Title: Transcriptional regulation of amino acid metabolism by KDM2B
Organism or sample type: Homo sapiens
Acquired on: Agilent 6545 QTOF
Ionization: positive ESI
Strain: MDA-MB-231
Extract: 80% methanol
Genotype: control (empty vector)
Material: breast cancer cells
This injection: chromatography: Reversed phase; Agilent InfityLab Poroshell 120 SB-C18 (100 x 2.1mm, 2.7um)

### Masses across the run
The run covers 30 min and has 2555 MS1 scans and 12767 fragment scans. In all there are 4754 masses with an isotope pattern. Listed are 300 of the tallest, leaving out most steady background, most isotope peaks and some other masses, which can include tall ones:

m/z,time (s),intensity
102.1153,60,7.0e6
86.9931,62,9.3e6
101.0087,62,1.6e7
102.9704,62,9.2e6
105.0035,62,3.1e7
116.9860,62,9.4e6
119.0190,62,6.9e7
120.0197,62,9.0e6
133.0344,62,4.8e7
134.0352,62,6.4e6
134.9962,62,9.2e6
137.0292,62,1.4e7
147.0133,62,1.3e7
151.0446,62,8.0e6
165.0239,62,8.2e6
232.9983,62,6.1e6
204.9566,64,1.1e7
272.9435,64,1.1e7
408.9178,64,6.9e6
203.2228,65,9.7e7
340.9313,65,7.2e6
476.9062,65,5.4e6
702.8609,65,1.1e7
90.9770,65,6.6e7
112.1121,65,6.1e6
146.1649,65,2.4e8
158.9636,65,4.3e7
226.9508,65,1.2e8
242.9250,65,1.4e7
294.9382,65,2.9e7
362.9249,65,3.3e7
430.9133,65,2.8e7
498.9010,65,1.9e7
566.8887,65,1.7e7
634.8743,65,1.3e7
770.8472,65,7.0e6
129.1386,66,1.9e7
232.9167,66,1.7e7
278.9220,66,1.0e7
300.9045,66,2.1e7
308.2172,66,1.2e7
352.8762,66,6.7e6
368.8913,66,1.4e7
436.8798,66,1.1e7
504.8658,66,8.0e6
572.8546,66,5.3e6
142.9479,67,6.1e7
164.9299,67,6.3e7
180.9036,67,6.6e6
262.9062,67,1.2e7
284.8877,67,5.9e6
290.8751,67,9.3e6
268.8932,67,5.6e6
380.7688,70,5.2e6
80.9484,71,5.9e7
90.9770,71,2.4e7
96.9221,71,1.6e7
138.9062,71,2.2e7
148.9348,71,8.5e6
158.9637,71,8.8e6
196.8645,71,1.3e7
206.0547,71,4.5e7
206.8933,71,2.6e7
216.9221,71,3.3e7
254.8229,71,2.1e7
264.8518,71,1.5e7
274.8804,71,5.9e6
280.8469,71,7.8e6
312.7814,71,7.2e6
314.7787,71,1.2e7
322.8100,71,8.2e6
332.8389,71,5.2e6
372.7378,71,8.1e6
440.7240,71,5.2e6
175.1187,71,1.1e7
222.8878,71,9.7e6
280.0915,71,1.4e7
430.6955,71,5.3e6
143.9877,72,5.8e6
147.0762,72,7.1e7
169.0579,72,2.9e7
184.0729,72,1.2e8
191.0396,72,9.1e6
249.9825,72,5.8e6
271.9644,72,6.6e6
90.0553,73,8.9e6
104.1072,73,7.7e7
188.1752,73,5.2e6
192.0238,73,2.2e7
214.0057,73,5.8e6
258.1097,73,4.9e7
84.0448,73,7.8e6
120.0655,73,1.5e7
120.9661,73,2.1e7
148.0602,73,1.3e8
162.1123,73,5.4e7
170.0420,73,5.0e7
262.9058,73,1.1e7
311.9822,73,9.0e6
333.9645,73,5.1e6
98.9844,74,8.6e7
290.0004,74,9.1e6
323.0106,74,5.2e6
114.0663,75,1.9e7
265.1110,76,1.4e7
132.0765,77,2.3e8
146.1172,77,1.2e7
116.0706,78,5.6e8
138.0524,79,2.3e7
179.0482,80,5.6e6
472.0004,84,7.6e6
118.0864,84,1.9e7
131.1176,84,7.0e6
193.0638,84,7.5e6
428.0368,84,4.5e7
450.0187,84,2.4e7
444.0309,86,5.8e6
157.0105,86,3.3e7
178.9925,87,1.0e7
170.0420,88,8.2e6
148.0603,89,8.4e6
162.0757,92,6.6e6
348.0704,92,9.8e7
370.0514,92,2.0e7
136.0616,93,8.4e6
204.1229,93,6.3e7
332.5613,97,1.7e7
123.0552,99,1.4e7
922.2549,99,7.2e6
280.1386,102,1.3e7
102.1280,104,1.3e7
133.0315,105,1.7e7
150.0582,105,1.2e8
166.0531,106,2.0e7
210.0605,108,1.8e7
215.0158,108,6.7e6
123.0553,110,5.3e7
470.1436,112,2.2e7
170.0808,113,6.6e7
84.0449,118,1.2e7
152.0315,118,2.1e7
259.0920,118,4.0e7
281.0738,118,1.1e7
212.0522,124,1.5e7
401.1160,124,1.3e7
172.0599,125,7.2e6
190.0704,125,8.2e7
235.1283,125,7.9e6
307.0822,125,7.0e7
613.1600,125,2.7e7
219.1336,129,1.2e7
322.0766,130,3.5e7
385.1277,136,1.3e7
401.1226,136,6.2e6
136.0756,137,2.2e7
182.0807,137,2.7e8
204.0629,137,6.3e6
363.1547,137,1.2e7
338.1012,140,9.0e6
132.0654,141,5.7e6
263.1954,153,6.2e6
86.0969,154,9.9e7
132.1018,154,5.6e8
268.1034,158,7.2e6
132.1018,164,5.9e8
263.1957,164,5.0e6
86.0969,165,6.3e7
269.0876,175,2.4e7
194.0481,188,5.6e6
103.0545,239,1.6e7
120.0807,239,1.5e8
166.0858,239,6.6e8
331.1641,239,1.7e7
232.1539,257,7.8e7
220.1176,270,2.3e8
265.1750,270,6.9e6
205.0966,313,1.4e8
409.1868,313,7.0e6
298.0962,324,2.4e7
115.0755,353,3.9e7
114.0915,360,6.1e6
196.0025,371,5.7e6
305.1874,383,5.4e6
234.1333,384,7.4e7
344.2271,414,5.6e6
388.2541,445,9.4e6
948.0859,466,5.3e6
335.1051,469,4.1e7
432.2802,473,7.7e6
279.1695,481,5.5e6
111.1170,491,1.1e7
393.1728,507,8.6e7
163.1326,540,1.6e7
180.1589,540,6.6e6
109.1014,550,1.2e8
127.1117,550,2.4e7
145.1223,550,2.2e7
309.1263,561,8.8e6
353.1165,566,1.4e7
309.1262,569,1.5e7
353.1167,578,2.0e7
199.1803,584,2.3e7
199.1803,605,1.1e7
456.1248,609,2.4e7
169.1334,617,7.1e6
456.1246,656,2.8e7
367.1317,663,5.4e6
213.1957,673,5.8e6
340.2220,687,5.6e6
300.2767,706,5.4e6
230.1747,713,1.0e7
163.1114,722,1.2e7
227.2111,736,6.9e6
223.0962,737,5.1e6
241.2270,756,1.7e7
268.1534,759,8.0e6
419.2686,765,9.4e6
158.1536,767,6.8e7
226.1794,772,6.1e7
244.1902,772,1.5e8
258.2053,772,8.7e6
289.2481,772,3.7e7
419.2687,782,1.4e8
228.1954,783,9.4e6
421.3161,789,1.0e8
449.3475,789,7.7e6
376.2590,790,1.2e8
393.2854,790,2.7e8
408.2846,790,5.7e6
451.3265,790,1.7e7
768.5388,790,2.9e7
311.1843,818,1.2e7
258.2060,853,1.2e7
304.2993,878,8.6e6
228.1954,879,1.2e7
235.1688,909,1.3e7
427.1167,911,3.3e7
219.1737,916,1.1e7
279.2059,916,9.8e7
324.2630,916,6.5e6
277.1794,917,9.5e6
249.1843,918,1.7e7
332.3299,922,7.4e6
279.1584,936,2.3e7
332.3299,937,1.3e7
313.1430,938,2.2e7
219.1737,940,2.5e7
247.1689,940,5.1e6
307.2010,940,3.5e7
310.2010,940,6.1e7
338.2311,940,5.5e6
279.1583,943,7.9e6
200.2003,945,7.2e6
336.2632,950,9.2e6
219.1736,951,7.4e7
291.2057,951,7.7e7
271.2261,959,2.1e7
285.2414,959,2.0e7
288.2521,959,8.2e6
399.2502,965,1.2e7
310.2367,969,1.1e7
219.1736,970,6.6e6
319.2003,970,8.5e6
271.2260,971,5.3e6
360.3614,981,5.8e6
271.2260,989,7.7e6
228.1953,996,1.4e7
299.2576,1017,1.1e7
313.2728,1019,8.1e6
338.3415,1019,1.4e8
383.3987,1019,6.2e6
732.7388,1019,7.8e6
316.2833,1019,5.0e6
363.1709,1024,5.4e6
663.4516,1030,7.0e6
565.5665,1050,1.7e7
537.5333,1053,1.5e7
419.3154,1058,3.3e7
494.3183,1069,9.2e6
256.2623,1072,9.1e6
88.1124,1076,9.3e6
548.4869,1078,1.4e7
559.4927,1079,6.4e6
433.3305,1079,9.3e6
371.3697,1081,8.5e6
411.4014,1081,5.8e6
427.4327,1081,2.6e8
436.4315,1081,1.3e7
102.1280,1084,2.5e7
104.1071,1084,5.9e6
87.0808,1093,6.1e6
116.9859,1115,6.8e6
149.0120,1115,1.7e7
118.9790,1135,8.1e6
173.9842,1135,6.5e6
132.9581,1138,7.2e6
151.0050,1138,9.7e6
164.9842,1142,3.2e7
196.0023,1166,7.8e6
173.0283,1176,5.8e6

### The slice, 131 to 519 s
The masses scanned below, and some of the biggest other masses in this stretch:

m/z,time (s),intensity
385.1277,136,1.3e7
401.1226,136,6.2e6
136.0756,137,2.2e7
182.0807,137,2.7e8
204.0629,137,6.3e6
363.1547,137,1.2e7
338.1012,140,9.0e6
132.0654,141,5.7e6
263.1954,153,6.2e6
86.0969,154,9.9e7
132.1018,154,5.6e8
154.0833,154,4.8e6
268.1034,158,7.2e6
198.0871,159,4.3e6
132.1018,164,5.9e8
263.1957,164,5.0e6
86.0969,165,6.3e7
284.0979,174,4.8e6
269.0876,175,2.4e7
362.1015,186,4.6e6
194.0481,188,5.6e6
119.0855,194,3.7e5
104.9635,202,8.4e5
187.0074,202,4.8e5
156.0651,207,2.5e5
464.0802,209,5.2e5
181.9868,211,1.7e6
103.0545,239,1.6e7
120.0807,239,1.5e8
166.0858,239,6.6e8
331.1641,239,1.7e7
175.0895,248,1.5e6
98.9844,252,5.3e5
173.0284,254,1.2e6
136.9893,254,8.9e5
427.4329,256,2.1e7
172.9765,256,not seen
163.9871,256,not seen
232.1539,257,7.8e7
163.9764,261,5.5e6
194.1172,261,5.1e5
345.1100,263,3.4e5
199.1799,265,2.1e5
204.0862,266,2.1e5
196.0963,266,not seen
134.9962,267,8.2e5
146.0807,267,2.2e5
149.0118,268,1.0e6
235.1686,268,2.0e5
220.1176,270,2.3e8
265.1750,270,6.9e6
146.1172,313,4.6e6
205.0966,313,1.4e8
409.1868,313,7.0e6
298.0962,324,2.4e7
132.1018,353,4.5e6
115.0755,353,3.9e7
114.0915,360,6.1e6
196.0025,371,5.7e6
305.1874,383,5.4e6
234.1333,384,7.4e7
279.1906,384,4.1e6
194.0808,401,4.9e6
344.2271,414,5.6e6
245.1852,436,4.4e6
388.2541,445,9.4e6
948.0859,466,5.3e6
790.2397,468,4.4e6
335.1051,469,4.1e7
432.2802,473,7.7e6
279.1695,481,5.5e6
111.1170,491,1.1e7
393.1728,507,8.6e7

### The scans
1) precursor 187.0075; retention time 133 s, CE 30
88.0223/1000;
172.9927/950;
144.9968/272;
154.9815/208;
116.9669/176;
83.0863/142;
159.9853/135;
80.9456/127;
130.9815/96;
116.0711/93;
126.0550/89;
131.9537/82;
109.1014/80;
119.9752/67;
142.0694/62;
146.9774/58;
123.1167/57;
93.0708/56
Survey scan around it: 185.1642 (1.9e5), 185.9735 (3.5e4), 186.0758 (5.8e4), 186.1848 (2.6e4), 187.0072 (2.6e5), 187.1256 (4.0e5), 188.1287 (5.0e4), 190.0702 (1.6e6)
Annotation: Unassigned. The spectrum may be mixed.

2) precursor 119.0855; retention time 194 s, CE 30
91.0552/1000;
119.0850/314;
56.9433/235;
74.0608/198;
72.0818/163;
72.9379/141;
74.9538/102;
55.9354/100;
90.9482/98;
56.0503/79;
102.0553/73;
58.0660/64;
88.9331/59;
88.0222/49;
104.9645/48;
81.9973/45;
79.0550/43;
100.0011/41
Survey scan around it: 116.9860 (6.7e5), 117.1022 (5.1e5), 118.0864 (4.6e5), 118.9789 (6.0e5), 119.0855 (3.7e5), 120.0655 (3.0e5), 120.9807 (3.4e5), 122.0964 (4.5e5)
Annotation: Composition C9H11+; not identified further. Possibly formed in the source.
Fragment ions: 119.0850 = C9H11+ (precursor) | 91.0552 = C7H7+ (loss of C2H4) | 79.0550 = C6H7+ (loss of C3H4)

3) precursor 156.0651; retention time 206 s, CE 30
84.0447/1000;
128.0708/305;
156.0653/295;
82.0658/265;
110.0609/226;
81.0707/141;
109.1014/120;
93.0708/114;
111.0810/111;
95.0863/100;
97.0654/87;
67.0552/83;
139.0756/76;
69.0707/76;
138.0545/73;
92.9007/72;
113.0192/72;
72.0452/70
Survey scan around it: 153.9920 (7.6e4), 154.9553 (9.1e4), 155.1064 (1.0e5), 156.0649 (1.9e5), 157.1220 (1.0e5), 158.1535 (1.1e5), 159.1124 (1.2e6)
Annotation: Composition C7H10NO3+; not identified further.
Fragment ions: 156.0653 = C7H10NO3+ (precursor) | 138.0545 = C7H8NO2+ (loss of H2O) | 128.0708 = C6H10NO2+ (loss of CO) | 110.0609 = C6H8NO+ (loss of CH2O2) | 97.0654 = C6H9O+ (loss of CHNO2) | 84.0447 = C4H6NO+ (loss of C3H4O2) | 82.0658 = C5H8N+ (loss of C2H2O3) | 81.0707 = C6H9+ (loss of CHNO3) | 72.0452 = C3H6NO+ (loss of C4H4O2) | 69.0707 = C5H9+ (loss of C2HNO3) | 67.0552 = C5H7+ (loss of C2H3NO3)

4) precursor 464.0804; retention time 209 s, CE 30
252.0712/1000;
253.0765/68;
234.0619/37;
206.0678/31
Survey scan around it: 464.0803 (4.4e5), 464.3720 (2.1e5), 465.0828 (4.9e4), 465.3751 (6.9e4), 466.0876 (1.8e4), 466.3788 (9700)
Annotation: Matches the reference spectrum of 2-[[9-[(2S,3S,4R,5R)-3,4-dihydroxy-5-(phosphonooxymethyl)oxolan-2-yl]purin-6-yl]amino]butanedioic acid. Formula C14H18N5O11P, ion [M+H]+, structure O=C(O)CC(Nc1ncnc2c1ncn2C1OC(COP(=O)(O)O)C(O)C1O)C(=O)O. Compound class: Purine nucleotides.
Fragment ions: 234.0619 = C8H12NO7+ | 206.0678 = C8H8N5O2+

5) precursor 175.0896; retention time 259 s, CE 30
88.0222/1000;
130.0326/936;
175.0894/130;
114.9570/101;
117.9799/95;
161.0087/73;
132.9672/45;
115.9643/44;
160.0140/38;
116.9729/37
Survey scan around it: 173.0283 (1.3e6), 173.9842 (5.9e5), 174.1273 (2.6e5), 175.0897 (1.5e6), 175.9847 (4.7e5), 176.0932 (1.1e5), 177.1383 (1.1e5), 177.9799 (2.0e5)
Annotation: Likely formula C7H14N2OS ([M+H]+, ion C7H15N2OS+).
Fragment ions: 175.0894 = C7H15N2OS+ (precursor) | 130.0326 = C5H8NOS+ (loss of C2H7N) | 88.0222 = C3H6NS+ (loss of C4H9NO)
Candidates for C7H14N2OS [M+H]+, with the chance of each: N,N-dimethylmorpholine-4-carbothioamide, CN(C)C(=S)N1CCOCC1 0.37 | other 0.63

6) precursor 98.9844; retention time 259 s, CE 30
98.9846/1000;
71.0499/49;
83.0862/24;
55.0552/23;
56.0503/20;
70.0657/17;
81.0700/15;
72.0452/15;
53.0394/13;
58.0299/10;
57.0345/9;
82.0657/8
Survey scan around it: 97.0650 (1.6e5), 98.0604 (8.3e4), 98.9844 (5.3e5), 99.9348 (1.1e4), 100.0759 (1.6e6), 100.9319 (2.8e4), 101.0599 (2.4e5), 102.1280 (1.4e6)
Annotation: No confident match or formula.

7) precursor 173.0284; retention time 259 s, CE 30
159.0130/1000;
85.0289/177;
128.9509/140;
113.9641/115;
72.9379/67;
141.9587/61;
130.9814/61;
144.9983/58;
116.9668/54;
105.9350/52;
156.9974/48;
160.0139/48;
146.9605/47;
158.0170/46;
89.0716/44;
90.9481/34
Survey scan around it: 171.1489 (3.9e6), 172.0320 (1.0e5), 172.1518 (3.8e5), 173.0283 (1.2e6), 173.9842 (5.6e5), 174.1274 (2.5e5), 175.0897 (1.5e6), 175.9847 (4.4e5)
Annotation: Likely inorganic or metal-containing ion.

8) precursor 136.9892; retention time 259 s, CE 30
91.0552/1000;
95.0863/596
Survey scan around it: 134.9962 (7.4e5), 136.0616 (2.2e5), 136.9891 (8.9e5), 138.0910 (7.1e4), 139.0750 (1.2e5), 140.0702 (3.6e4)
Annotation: Likely inorganic or metal-containing ion. A better scan would help confirm this.

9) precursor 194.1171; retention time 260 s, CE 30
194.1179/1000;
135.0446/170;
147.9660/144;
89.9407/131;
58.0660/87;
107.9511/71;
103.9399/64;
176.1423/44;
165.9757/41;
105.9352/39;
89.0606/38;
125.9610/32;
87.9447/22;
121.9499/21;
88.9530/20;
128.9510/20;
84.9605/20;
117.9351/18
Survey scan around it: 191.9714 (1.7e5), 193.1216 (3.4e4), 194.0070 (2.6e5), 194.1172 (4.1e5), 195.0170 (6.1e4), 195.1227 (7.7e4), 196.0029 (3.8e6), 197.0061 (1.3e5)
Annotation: Tentative composition C11H16NO2+.

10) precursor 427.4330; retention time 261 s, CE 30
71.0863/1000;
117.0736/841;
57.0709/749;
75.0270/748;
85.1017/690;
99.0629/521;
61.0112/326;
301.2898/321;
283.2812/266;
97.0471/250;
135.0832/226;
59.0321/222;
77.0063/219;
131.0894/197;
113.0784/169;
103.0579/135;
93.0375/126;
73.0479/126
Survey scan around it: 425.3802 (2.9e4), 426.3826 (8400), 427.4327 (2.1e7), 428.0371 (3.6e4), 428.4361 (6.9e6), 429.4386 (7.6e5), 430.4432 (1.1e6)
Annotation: Small ions: 85.1017 C6H13+, 71.0863 C5H11+.

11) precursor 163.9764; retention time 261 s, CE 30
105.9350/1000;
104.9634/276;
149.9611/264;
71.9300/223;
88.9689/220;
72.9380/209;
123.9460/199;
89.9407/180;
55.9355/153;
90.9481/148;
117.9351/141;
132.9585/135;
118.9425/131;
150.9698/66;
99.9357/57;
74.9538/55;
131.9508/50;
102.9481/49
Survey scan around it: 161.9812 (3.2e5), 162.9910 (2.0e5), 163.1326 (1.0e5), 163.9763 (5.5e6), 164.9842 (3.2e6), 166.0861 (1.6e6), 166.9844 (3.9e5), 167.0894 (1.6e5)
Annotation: Likely inorganic or metal-containing ion.

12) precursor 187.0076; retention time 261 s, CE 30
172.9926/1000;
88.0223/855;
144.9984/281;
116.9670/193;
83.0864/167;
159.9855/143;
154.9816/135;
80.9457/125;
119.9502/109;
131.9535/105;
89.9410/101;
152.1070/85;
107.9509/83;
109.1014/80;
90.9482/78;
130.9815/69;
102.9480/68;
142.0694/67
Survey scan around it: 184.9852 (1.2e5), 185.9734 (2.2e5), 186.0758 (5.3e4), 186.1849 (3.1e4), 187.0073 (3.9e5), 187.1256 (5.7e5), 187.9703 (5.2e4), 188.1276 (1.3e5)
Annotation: No annotation. The spectrum may be mixed.

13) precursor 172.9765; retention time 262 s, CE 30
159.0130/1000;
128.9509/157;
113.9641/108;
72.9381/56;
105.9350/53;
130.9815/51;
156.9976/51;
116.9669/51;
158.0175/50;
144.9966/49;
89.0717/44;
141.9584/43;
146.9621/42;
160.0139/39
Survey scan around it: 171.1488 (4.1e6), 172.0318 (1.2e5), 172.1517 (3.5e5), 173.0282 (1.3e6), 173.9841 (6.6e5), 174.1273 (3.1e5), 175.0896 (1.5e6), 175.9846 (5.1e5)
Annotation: Likely inorganic or metal-containing ion.

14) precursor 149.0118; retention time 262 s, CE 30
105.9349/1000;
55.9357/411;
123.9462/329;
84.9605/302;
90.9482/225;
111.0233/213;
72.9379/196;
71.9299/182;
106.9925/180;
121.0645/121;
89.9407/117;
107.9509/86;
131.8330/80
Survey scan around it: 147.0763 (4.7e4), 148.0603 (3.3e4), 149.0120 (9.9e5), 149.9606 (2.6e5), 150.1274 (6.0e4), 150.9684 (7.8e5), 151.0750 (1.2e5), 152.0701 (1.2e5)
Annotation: Likely inorganic or metal-containing ion.

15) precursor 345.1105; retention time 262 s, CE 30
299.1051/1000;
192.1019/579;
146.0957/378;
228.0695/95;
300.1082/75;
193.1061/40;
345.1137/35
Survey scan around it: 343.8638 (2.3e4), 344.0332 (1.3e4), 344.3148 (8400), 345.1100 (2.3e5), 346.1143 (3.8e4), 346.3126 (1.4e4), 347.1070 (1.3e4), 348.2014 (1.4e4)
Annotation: Tentative composition C14H21N2O6S+. The call may need more than this one scan.

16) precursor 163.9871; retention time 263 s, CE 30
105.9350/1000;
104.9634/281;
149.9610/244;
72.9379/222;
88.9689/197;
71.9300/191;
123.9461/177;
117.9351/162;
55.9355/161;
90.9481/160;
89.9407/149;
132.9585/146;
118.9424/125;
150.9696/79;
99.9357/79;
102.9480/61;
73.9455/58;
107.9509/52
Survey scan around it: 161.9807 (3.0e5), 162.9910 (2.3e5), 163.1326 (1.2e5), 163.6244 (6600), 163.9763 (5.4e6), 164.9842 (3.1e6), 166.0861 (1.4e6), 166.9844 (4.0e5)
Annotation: Likely inorganic or metal-containing ion.

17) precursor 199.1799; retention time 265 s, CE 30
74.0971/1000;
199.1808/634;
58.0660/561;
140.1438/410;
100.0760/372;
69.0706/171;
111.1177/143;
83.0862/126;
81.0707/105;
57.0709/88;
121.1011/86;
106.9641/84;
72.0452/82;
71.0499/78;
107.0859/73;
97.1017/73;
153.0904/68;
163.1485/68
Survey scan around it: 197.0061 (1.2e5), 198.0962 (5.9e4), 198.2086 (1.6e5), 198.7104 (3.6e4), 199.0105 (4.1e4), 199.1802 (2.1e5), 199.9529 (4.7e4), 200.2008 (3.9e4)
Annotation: Tentative composition C11H23N2O+.
Fragment ions: 199.1808 = C11H23N2O+ (precursor) | 140.1438 = C9H18N+ (loss of C2H5NO) | 121.1011 = C9H13+ | 111.1177 = C8H15+ (loss of C3H8N2O) | 107.0859 = C8H11+ | 100.0760 = C5H10NO+ (loss of C6H13N) | 97.1017 = C7H13+ | 83.0862 = C6H11+ | 81.0707 = C6H9+ | 74.0971 = C4H12N+ | 72.0452 = C3H6NO+ | 71.0499 = C4H7O+ | 69.0706 = C5H9+ | 58.0660 = C3H8N+ | 57.0709 = C4H9+

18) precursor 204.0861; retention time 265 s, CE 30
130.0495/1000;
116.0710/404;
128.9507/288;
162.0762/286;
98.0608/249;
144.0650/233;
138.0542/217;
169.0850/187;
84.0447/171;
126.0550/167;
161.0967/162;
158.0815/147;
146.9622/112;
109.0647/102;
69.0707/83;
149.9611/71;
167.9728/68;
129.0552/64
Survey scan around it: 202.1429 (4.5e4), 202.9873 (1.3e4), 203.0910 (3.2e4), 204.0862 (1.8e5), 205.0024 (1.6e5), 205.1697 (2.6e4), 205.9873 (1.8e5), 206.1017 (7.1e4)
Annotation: Likely formula C8H13NO5 ([M+H]+, ion C8H14NO5+). Class: Carboxylic acids and derivatives. A better scan would help confirm this.
Fragment ions: 162.0762 = C6H12NO4+ (loss of C2H2O) | 158.0815 = C7H12NO3+ (loss of CH2O2) | 130.0495 = C5H8NO3+ (loss of C3H6O2) | 129.0552 = C6H9O3+ (loss of C2H5NO2) | 126.0550 = C6H8NO2+ (loss of C2H6O3) | 116.0710 = C5H10NO2+ (loss of C3H4O3) | 109.0647 = C7H9O+ (loss of CH5NO4) | 98.0608 = C5H8NO+ | 84.0447 = C4H6NO+ | 69.0707 = C5H9+

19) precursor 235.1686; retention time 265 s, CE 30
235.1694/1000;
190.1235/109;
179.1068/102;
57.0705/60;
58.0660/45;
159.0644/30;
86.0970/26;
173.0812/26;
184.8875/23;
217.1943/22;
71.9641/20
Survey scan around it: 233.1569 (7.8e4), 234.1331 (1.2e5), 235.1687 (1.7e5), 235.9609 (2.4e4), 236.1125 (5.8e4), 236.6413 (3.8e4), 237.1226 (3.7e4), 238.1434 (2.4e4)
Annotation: Precursor loses C4H8 to 179.1068. Small ions: 86.0970 C5H12N+, 57.0705 C4H9+. Often a marker: 86.0970 (leucine or isoleucine immonium); isomers are possible.

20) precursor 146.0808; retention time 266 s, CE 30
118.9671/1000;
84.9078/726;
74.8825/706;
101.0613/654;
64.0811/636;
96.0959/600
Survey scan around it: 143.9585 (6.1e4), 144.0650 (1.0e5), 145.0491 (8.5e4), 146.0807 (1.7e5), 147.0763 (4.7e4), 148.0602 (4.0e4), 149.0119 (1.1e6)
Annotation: Tentative composition C6H12NO3+. Much of the strong signal is not assigned to this ion.

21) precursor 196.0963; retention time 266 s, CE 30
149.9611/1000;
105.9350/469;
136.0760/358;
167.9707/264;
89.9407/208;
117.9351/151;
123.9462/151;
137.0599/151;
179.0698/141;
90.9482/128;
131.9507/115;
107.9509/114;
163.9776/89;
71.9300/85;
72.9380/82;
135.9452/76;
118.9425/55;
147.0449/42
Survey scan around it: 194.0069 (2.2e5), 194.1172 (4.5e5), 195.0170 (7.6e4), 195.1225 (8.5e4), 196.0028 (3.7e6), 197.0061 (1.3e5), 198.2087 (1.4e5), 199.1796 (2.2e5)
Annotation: Tentative composition C10H14NO3+. Much of the strong signal is not assigned to this ion.

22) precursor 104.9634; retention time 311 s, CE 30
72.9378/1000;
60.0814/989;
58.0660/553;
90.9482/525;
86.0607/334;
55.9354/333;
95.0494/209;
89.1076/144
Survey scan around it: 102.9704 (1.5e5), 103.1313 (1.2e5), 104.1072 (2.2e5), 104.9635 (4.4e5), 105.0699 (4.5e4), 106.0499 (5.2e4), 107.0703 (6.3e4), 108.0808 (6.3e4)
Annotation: Probably not a sample metabolite as such: iron adduct ion, FeCH5O2+.

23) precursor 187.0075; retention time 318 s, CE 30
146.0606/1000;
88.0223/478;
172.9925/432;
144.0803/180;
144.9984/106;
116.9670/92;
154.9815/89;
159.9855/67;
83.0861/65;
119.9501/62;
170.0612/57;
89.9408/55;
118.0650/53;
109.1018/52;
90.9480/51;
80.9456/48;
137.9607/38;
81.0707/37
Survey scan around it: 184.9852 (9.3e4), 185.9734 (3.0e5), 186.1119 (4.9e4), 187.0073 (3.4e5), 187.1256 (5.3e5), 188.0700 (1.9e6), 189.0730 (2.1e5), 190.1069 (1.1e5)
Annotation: No confident match or formula. The spectrum may be mixed.

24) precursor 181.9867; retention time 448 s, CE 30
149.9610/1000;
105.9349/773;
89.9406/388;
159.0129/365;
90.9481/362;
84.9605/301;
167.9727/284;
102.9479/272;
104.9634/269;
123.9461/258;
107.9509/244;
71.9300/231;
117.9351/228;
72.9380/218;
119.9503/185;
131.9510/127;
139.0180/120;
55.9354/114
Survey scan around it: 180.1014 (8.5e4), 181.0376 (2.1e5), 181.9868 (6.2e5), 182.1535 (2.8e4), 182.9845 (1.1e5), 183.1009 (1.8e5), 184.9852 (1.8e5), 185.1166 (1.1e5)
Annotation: Likely inorganic or metal-containing ion.

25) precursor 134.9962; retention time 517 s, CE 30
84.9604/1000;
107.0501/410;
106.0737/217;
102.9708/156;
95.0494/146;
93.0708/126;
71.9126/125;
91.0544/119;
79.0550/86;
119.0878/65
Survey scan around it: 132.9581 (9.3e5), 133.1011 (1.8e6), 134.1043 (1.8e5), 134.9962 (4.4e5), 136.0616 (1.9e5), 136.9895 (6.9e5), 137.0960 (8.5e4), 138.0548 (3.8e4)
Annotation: Precursor loses CH4O to 102.9708.

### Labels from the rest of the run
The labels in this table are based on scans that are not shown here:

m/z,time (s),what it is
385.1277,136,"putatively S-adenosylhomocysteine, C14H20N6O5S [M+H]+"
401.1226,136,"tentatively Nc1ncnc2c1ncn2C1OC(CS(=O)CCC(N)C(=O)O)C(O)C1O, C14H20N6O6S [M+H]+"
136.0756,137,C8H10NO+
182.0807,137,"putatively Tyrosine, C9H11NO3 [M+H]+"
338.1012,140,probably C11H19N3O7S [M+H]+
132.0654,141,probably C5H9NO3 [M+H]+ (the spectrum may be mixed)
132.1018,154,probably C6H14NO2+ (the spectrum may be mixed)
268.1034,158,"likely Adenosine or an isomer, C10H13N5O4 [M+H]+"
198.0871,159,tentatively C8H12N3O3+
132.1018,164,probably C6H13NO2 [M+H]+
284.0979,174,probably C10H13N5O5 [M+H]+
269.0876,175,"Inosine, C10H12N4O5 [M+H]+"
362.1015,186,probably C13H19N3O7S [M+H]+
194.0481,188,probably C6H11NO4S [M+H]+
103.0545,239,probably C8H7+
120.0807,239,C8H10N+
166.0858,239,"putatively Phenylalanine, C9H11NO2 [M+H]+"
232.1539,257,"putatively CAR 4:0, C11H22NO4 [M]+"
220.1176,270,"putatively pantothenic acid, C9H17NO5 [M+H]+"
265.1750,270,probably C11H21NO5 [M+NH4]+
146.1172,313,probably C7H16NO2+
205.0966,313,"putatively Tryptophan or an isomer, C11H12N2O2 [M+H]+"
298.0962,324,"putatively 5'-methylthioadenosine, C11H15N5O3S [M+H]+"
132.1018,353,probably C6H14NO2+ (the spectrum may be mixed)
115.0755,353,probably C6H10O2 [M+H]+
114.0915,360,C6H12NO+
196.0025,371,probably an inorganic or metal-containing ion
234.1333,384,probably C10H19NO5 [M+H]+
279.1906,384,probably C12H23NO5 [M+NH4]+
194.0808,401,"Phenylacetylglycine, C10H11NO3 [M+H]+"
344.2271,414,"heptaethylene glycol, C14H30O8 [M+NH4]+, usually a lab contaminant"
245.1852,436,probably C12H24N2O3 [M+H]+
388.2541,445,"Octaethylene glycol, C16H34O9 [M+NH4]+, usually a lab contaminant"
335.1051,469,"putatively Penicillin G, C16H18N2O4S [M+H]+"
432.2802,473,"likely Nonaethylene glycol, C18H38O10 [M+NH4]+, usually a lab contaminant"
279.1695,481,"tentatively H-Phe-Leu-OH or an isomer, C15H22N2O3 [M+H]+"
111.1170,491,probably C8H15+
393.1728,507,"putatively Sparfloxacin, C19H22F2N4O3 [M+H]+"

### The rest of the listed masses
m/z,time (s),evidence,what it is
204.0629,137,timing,probably [M+Na]+ of the molecule that gives 182.0807 (putatively Tyrosine)
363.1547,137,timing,probably [2M+H]+ of the molecule that gives 182.0807 (putatively Tyrosine)
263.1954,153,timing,probably [2M+H]+ of the molecule that gives 132.1018 (C6H13NO2)
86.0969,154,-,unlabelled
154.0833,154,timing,probably [M+Na]+ of the molecule that gives 132.1018 (C6H13NO2)
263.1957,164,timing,probably [2M+H]+ of the molecule that gives 132.1018 (C6H13NO2)
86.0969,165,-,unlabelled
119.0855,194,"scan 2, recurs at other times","probably C9H11+ (perhaps background, or a peak's tail)"
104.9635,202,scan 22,probably an iron adduct ion
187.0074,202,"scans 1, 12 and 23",unlabelled
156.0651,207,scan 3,C7H10NO3+
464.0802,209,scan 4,"putatively 2-[[9-[(2S,3S,4R,5R)-3,4-dihydroxy-5-(phosphonooxymethyl)oxolan-2-yl]purin-6-yl]amino]butanedioic acid, C14H18N5O11P [M+H]+"
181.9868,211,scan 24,probably an inorganic or metal-containing ion
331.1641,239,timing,probably [2M+H]+ of the molecule that gives 166.0858 (putatively Phenylalanine)
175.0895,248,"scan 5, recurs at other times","probably C7H14N2OS [M+H]+ (perhaps background, or a peak's tail)"
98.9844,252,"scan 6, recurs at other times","unlabelled (perhaps background, or a peak's tail)"
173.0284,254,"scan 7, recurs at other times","probably an inorganic or metal-containing ion (perhaps background, or a peak's tail)"
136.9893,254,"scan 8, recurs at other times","probably an inorganic or metal-containing ion (perhaps background, or a peak's tail)"
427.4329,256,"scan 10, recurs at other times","unlabelled (perhaps background, or a peak's tail)"
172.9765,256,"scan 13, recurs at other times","probably an inorganic or metal-containing ion (not in the survey scan, so doubtful) (perhaps background, or a peak's tail)"
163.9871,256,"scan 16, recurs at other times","probably an inorganic or metal-containing ion (not in the survey scan, so doubtful) (perhaps background, or a peak's tail)"
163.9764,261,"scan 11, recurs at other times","probably an inorganic or metal-containing ion (perhaps background, or a peak's tail)"
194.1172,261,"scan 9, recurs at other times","tentatively C11H16NO2+ (perhaps background, or a peak's tail)"
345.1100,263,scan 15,tentatively C14H21N2O6S+
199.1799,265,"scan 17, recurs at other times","tentatively C11H23N2O+ (perhaps background, or a peak's tail)"
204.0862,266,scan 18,probably C8H13NO5 [M+H]+
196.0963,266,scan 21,"tentatively C10H14NO3+ (the spectrum may be mixed) (not in the survey scan, so doubtful)"
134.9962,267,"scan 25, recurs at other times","unlabelled (perhaps background, or a peak's tail)"
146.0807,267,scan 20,tentatively C6H12NO3+ (the spectrum may be mixed)
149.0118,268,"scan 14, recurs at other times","probably an inorganic or metal-containing ion (perhaps background, or a peak's tail)"
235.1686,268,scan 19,unlabelled
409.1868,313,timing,probably [2M+H]+ of the molecule that gives 205.0966 (putatively Tryptophan or an isomer)
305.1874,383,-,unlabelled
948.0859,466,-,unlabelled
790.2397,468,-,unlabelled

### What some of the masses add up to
- At 137 s, 3 masses probably come from one molecule, putatively Tyrosine (C9H11NO3): 182.0807 [M+H]+, 204.0629 [M+Na]+ and 363.1547 [2M+H]+.
- At 154 s, 3 masses probably come from one molecule, C6H13NO2: 132.1018 [M+H]+, 154.0833 [M+Na]+ and 263.1954 [2M+H]+.
- At 164 s, 2 masses probably come from one molecule, C6H13NO2: 132.1018 [M+H]+ and 263.1957 [2M+H]+.
- At 239 s, 2 masses probably come from one molecule, putatively Phenylalanine (C9H11NO2): 166.0858 [M+H]+ and 331.1641 [2M+H]+.
- At 313 s, 2 masses probably come from one molecule, putatively Tryptophan or an isomer (C11H12N2O2): 205.0966 [M+H]+ and 409.1868 [2M+H]+.